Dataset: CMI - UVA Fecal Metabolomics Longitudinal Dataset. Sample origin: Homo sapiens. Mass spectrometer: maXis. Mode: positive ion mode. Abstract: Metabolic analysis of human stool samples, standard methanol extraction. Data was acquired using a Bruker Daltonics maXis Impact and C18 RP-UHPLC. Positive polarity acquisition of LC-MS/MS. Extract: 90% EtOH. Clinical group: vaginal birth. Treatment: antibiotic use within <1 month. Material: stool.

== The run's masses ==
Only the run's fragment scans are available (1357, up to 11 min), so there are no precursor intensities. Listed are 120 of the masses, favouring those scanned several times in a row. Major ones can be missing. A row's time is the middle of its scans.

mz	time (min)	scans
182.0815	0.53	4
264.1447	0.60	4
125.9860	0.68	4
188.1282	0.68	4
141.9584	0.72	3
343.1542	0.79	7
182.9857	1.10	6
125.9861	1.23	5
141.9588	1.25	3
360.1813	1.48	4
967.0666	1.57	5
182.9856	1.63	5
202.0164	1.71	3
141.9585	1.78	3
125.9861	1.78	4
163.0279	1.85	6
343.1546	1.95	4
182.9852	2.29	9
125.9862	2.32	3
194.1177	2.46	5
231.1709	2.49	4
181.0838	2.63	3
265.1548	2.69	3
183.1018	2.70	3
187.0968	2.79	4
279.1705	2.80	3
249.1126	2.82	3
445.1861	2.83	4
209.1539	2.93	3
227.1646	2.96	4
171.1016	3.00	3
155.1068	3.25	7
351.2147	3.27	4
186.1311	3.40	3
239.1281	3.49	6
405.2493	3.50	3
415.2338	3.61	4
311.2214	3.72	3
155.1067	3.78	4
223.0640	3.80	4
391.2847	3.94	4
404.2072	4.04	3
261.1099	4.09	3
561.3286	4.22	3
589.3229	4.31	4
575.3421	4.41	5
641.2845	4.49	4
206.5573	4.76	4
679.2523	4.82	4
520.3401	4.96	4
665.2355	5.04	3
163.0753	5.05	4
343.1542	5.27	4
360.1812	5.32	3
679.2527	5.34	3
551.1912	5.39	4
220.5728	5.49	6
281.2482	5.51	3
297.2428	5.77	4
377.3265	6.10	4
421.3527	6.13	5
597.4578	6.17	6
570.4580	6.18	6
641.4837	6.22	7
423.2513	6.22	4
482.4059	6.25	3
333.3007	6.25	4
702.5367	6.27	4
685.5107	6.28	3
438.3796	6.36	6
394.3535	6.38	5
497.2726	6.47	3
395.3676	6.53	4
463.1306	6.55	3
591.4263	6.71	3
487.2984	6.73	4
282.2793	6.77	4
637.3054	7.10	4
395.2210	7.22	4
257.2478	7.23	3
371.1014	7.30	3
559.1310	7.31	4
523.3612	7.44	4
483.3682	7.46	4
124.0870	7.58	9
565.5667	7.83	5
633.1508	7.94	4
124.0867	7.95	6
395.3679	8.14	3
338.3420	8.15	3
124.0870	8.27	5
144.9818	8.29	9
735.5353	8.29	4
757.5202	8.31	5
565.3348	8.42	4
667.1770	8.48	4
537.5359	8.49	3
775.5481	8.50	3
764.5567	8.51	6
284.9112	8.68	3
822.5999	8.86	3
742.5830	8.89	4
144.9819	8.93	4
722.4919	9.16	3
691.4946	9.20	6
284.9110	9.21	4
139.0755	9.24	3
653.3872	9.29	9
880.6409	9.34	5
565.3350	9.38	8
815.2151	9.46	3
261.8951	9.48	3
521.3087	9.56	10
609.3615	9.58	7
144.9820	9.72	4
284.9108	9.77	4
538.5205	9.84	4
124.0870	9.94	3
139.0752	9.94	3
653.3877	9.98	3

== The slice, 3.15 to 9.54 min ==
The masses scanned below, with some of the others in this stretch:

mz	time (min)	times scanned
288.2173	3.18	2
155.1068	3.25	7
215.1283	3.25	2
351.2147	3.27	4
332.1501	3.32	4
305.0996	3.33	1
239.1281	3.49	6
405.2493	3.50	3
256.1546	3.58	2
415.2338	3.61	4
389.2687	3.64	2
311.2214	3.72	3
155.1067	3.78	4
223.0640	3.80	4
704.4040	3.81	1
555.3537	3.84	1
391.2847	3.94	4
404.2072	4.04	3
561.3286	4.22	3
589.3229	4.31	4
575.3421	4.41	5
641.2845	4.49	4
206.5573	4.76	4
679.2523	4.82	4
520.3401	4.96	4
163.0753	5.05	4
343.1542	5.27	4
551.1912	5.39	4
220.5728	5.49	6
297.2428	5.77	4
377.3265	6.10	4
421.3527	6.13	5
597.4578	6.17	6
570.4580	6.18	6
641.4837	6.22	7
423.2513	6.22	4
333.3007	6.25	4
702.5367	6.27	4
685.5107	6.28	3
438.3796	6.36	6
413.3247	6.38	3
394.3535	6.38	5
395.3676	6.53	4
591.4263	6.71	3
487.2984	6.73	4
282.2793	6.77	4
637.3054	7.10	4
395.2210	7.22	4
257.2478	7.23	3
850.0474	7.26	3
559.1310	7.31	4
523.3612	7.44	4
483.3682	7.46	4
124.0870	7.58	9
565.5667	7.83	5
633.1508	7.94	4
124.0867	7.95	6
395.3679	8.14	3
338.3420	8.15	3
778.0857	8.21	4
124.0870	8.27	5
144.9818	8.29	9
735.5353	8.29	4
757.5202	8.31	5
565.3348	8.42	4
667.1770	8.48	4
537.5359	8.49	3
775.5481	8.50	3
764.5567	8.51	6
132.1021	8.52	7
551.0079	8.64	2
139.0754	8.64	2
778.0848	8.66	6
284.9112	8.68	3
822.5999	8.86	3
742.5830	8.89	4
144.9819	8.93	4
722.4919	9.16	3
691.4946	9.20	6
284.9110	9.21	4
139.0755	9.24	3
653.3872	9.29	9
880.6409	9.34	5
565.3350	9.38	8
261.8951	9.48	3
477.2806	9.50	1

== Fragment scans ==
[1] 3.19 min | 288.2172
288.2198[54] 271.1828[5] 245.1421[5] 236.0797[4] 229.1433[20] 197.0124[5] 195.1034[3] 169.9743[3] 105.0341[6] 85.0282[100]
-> Precursor loses C3H9N to 229.1433. By mass alone: 85.0282 C4H5O2+. Ranked ion formulas (unconfirmed): C15H30NO4+, score 0.22. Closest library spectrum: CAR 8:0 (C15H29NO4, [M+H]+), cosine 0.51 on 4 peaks; too weak to name it.

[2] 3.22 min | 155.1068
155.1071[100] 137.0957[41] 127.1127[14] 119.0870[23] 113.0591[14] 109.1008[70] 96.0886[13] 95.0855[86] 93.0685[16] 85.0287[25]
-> Fragment formulas: 109.1008 C8H13+, 95.0855 C7H11+. C9H15O2+; most likely C9H14O2 as [M+H]+. No structure assigned. (p = 0.91).
Structure candidates for C9H14O2 [M+H]+, most likely first: 5-pent-1-enyloxolan-2-one, CCCC=CC1CCC(=O)O1: 0.14; 5-(3-methylbut-1-enyl)oxolan-2-one, CC(C)C=CC1CCC(=O)O1: 0.04; something else: 0.82

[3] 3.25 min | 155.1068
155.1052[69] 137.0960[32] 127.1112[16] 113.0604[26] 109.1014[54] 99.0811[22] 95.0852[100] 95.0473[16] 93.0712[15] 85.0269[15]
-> Fragment formulas: 137.0960 C9H13O+, 113.0604 C6H9O2+, 109.1014 C8H13+, 95.0852 C7H11+. C9H15O2+; most likely C9H14O2 as [M+H]+. No structure assigned. (p = 0.92). Class: Lactones.
Structure candidates for C9H14O2 [M+H]+, most likely first: 5-pent-1-enyloxolan-2-one, CCCC=CC1CCC(=O)O1: 0.15; 5-(3-methylbut-1-enyl)oxolan-2-one, CC(C)C=CC1CCC(=O)O1: 0.03; something else: 0.82

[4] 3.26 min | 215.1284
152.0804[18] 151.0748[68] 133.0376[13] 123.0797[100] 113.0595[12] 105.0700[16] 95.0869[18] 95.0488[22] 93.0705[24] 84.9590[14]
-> Peaks explained: 151.0748 C9H11O2+, 123.0797 C8H11O+. The ion is C11H19O4+. (p = 0.95)

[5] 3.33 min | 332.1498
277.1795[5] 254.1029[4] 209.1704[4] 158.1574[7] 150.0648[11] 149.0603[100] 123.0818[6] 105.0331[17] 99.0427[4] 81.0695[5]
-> Assigned product ions: 149.0603 C9H9O2+, 105.0331 C7H5O+, 81.0695 C6H9+. The ion is C18H22NO5+. (p = 0.96)

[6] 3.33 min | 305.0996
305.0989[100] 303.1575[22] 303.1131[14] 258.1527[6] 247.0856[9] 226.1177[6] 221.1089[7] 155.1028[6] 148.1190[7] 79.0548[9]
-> By mass alone: 79.0548 C6H7+.

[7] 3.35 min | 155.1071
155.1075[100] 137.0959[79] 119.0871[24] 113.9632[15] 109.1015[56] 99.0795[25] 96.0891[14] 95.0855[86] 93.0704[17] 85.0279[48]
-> Assigned ions: 137.0959 C9H13O+, 95.0855 C7H11+. C9H15O2+; most likely C9H14O2 as [M+H]+. No structure assigned. (p = 0.90).
Structure candidates for C9H14O2 [M+H]+, most likely first: 5-pent-1-enyloxolan-2-one, CCCC=CC1CCC(=O)O1: 0.14; 5-(3-methylbut-1-enyl)oxolan-2-one, CC(C)C=CC1CCC(=O)O1: 0.04; something else: 0.82

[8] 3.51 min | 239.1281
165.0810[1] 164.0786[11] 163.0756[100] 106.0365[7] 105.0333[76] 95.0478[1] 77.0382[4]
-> Assigned product ions: 163.0756 C10H11O2+, 105.0333 C7H5O+. C13H19O4+; most likely C13H18O4 as [M+H]+. No structure assigned. (p = 1.00) Class: Benzene and substituted derivatives.

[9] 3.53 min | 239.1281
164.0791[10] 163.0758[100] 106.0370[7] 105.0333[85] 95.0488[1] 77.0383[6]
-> Assigned ions: 163.0758 C10H11O2+, 105.0333 C7H5O+, 77.0383 C6H5+. C13H19O4+; most likely C13H18O4 as [M+H]+. No structure assigned. (p = 1.00) Class: Benzene and substituted derivatives.

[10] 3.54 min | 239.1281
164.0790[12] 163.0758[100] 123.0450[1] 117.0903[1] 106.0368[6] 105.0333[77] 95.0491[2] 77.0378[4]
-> Assigned ions: 163.0758 C10H11O2+, 105.0333 C7H5O+, 77.0378 C6H5+. C13H19O4+; most likely C13H18O4 as [M+H]+. No structure assigned. (p = 1.00) Class: Benzene and substituted derivatives.

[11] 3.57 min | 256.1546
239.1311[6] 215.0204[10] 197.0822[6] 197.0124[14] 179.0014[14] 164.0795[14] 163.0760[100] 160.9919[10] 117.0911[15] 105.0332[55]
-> Fragments: 163.0760 C10H11O2+, 117.0911 C6H13O2+, 105.0332 C7H5O+. C13H22NO4+; most likely C13H18O4 as [M+NH4]+. No structure assigned. (p = 0.99). Class: Benzene and substituted derivatives.
Structure candidates for C13H18O4 [M+NH4]+, most likely first: 1-(2-hydroxypropoxy)propan-2-yl benzoate, CC(O)COCC(C)OC(=O)c1ccccc1: 0.28; 1-(1-hydroxypropan-2-yloxy)propan-2-yl benzoate, CC(CO)OCC(C)OC(=O)c1ccccc1: 0.09; 2-(2-hydroxypropoxy)propyl benzoate, CC(O)COC(C)COC(=O)c1ccccc1: 0.07; 2-(1-hydroxypropan-2-yloxy)propyl benzoate, CC(CO)OC(C)COC(=O)c1ccccc1: 0.03; something else: 0.53

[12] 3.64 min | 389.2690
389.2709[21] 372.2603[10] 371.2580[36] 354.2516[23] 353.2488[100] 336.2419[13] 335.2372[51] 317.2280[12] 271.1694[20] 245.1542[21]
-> Peaks explained: 353.2488 C24H33O2+, 335.2372 C24H31O+. The ion is C24H37O4+. (p = 1.00) Class: Steroids and steroid derivatives.

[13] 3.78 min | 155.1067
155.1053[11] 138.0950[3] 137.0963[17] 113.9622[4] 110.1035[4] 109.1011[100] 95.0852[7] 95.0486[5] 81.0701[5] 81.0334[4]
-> Peaks explained: 137.0963 C9H13O+, 109.1011 C8H13+, 95.0852 C7H11+, 95.0486 C6H7O+. C9H15O2+; most likely C9H14O2 as [M+H]+. No structure assigned. (p = 0.98).
Structure candidates for C9H14O2 [M+H]+, most likely first: 2-nonen-4-olide, CCCCCC1C=CC(=O)O1: 0.43; 2-butan-2-yl-2,3-dihydropyran-6-one, CCC(C)C1CC=CC(=O)O1: 0.05; 2-butyl-3-methyl-2H-furan-5-one, CCCCC1OC(=O)C=C1C: 0.03; something else: 0.49

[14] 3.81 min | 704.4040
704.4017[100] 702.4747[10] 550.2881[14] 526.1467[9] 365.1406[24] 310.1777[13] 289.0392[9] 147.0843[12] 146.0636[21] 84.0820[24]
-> Not annotated.

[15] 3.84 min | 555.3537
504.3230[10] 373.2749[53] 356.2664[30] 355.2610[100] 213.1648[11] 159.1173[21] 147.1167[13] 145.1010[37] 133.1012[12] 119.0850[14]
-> Fragment formulas: 373.2749 C24H37O3+, 145.1010 C11H13+. Ion formula probably C30H51O9+. (p = 0.66)

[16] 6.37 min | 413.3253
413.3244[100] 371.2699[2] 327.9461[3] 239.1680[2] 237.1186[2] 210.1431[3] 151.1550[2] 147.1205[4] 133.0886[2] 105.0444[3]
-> By mass alone: 105.0444 C6H5N2+.

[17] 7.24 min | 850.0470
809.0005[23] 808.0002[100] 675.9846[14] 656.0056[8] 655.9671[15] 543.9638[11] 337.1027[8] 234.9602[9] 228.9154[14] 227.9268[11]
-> Precursor loses C3H6 to 808.0002.

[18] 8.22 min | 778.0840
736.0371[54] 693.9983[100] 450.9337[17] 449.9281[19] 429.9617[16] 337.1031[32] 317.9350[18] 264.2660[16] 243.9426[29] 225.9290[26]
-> Precursor loses C3H6 to 736.0371.

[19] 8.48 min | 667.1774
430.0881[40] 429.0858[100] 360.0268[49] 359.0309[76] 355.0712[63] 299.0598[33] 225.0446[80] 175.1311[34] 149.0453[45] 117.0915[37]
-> By mass alone: 149.0453 C6H5N4O+, 117.0915 C6H13O2+.

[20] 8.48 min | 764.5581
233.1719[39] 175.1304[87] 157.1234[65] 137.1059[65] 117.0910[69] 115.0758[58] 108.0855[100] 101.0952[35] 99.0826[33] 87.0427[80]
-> By mass alone: 117.0910 C6H13O2+, 115.0758 C6H11O2+.

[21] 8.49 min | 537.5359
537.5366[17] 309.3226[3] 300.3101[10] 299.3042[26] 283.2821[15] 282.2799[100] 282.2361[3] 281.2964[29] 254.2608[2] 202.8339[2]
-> [M+H]+ of C34H68N2O2; a weak lead is N-[2-(hexadecanoylamino)ethyl]hexadecanamide, CCCCCCCCCCCCCCCC(=O)NCCNC(=O)CCCCCCCCCCCCCCC or something close to it. (p = 0.63) Class: Fatty Acyls. This scan alone may not settle the call.

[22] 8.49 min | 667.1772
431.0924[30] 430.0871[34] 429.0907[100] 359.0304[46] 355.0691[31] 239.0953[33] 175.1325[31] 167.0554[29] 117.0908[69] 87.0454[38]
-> Reads as siloxane background ion. This scan alone may not settle the call. (p = 0.93)

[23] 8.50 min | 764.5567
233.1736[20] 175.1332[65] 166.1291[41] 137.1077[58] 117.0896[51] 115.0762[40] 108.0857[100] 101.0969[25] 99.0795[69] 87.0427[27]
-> By mass alone: 137.1077 C8H13N2+.

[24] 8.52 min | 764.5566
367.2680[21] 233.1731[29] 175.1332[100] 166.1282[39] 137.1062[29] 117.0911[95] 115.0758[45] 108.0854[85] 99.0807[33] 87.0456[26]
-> By mass alone: 117.0911 C6H13O2+, 115.0758 C6H11O2+, 99.0807 C6H11O+.

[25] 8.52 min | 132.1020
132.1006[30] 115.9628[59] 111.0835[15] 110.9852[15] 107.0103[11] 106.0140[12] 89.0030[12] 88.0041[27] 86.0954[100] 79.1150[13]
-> Precursor loses CH2O2 to 86.0954. The ion is C6H14NO2+. Some main peaks are unassigned, so the spectrum may be mixed.

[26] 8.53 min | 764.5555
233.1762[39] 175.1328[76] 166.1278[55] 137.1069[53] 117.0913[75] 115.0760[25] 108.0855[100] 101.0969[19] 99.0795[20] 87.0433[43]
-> By mass alone: 137.1069 C8H13N2+, 117.0913 C6H13O2+.

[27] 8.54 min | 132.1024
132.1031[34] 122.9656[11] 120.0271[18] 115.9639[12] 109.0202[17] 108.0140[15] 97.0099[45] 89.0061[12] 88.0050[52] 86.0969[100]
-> Precursor loses CH2O2 to 86.0969. [M+H]+ of C6H13NO2; a weak lead is Leucine, CC(C)CC(N)C(=O)O or something close to it. Some main peaks are unassigned, so the spectrum may be mixed.

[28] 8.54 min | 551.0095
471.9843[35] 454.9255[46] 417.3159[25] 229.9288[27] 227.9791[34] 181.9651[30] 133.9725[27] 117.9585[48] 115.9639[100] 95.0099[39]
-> Reads as inorganic or metal-containing ion. (p = 0.65)

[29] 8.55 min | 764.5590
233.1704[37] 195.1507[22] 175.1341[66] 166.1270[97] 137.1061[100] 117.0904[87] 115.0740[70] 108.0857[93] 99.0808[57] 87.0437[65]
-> By mass alone: 99.0808 C6H11O+, 87.0437 C4H7O2+.

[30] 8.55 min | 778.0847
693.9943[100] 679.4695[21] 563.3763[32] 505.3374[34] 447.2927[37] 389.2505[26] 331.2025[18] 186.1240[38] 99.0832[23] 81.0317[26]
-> No annotation.

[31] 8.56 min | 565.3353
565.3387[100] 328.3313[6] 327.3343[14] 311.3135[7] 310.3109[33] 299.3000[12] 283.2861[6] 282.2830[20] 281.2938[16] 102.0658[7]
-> By mass alone: 102.0658 C3H8N3O+.

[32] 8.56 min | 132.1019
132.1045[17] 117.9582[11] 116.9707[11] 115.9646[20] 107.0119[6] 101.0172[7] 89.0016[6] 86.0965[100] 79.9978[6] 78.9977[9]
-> Precursor loses CH2O2 to 86.0965. C6H14NO2+; most likely C6H13NO2 as [M+H]+. No structure assigned. (p = 0.93). Class: Carboxylic acids and derivatives. This scan alone may not settle the call.
Structure candidates for C6H13NO2 [M+H]+, most likely first: Leucine, CC(C)CC(N)C(=O)O: 0.12; Isoleucine, CCC(C)C(N)C(=O)O: 0.06; Norleucine, CCCCC(N)C(=O)O: 0.04; something else: 0.78

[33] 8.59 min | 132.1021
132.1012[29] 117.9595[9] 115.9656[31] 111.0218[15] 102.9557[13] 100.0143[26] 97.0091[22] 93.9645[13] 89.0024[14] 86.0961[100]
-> Precursor loses CH2O2 to 86.0961. The ion is C6H14NO2+. This scan alone may not settle the call. Some main peaks are unassigned, so the spectrum may be mixed.

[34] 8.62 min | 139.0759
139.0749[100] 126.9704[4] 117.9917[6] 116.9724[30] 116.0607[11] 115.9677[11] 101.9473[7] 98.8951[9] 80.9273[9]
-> The ion is C8H11O2+. This scan alone may not settle the call.

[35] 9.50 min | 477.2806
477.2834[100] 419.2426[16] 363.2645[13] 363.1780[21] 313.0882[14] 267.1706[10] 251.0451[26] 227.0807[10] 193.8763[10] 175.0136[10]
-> Unassigned.

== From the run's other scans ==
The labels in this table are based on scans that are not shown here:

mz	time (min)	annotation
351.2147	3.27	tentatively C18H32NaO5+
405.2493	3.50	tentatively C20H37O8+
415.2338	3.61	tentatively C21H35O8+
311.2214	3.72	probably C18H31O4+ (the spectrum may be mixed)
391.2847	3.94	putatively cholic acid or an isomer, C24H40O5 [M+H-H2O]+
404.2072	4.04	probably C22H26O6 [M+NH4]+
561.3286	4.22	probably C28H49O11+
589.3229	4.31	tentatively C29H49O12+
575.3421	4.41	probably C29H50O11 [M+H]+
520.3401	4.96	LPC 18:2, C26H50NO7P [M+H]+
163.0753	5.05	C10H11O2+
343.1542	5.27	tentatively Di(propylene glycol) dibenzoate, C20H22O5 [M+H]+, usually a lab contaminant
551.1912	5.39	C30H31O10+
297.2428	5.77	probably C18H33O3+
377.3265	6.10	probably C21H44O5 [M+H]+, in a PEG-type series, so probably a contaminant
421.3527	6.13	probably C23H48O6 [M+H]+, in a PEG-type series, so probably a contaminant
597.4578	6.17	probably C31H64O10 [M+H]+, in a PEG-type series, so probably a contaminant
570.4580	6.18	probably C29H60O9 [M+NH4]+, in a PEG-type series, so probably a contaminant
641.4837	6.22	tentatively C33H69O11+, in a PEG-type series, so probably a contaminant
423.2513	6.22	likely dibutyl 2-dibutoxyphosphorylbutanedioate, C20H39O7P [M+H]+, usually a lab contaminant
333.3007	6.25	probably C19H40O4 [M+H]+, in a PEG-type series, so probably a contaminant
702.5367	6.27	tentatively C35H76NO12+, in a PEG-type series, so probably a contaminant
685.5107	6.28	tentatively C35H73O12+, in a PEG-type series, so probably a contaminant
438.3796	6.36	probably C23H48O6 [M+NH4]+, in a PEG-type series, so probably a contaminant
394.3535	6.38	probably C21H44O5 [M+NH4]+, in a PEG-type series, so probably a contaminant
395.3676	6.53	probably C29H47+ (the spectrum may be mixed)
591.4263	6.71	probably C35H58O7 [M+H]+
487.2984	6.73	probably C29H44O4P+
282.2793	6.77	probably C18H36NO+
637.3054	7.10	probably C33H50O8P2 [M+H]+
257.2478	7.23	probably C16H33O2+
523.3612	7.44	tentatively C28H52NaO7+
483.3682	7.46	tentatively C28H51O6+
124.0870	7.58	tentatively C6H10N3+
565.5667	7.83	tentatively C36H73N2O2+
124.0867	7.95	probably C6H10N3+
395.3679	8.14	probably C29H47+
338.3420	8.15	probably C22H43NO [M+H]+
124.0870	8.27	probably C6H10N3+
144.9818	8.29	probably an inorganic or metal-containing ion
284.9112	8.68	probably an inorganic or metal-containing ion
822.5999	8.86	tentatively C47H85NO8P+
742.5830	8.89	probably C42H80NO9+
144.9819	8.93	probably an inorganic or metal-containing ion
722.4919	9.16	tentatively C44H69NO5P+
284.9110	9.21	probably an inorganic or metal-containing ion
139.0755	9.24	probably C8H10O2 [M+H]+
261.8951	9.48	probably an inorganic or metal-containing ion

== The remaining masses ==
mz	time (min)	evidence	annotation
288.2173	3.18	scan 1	unknown
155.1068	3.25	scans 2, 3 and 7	probably C9H14O2 [M+H]+
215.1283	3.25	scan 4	C11H19O4+
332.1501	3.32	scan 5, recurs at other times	C18H22NO5+ (perhaps background, or a peak's tail)
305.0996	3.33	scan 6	unknown
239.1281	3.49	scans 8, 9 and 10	probably C13H18O4 [M+H]+
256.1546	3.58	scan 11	probably C13H18O4 [M+NH4]+
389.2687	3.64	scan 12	C24H37O4+
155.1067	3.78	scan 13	probably C9H14O2 [M+H]+
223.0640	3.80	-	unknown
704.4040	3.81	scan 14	unknown
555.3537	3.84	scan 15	tentatively C30H51O9+
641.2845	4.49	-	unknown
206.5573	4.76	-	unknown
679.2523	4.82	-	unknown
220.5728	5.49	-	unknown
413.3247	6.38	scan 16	unknown
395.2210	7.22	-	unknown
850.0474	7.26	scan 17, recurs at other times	unknown (perhaps background, or a peak's tail)
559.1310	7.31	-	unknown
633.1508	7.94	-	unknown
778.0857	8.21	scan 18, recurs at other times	unknown (perhaps background, or a peak's tail)
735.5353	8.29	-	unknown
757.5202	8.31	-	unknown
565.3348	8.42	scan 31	unknown
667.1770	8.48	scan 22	probably a siloxane background ion
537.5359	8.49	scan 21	tentatively N-[2-(hexadecanoylamino)ethyl]hexadecanamide or an isomer, C34H68N2O2 [M+H]+, usually a lab contaminant
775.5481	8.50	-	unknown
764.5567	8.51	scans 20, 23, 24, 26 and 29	unknown
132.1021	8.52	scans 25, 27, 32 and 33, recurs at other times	tentatively Leucine or an isomer, C6H13NO2 [M+H]+ (the spectrum may be mixed) (perhaps background, or a peak's tail)
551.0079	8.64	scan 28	probably an inorganic or metal-containing ion
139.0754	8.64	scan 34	probably C8H11O2+
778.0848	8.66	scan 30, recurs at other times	unknown (perhaps background, or a peak's tail)
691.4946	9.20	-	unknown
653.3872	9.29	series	likely a PEG-type polymer or detergent, one of a series 44.026 Da apart in neutral mass
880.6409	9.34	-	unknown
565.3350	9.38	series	likely a PEG-type polymer or detergent, one of a series 44.026 Da apart in neutral mass
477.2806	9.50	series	likely a PEG-type polymer or detergent, one of a series 44.026 Da apart in neutral mass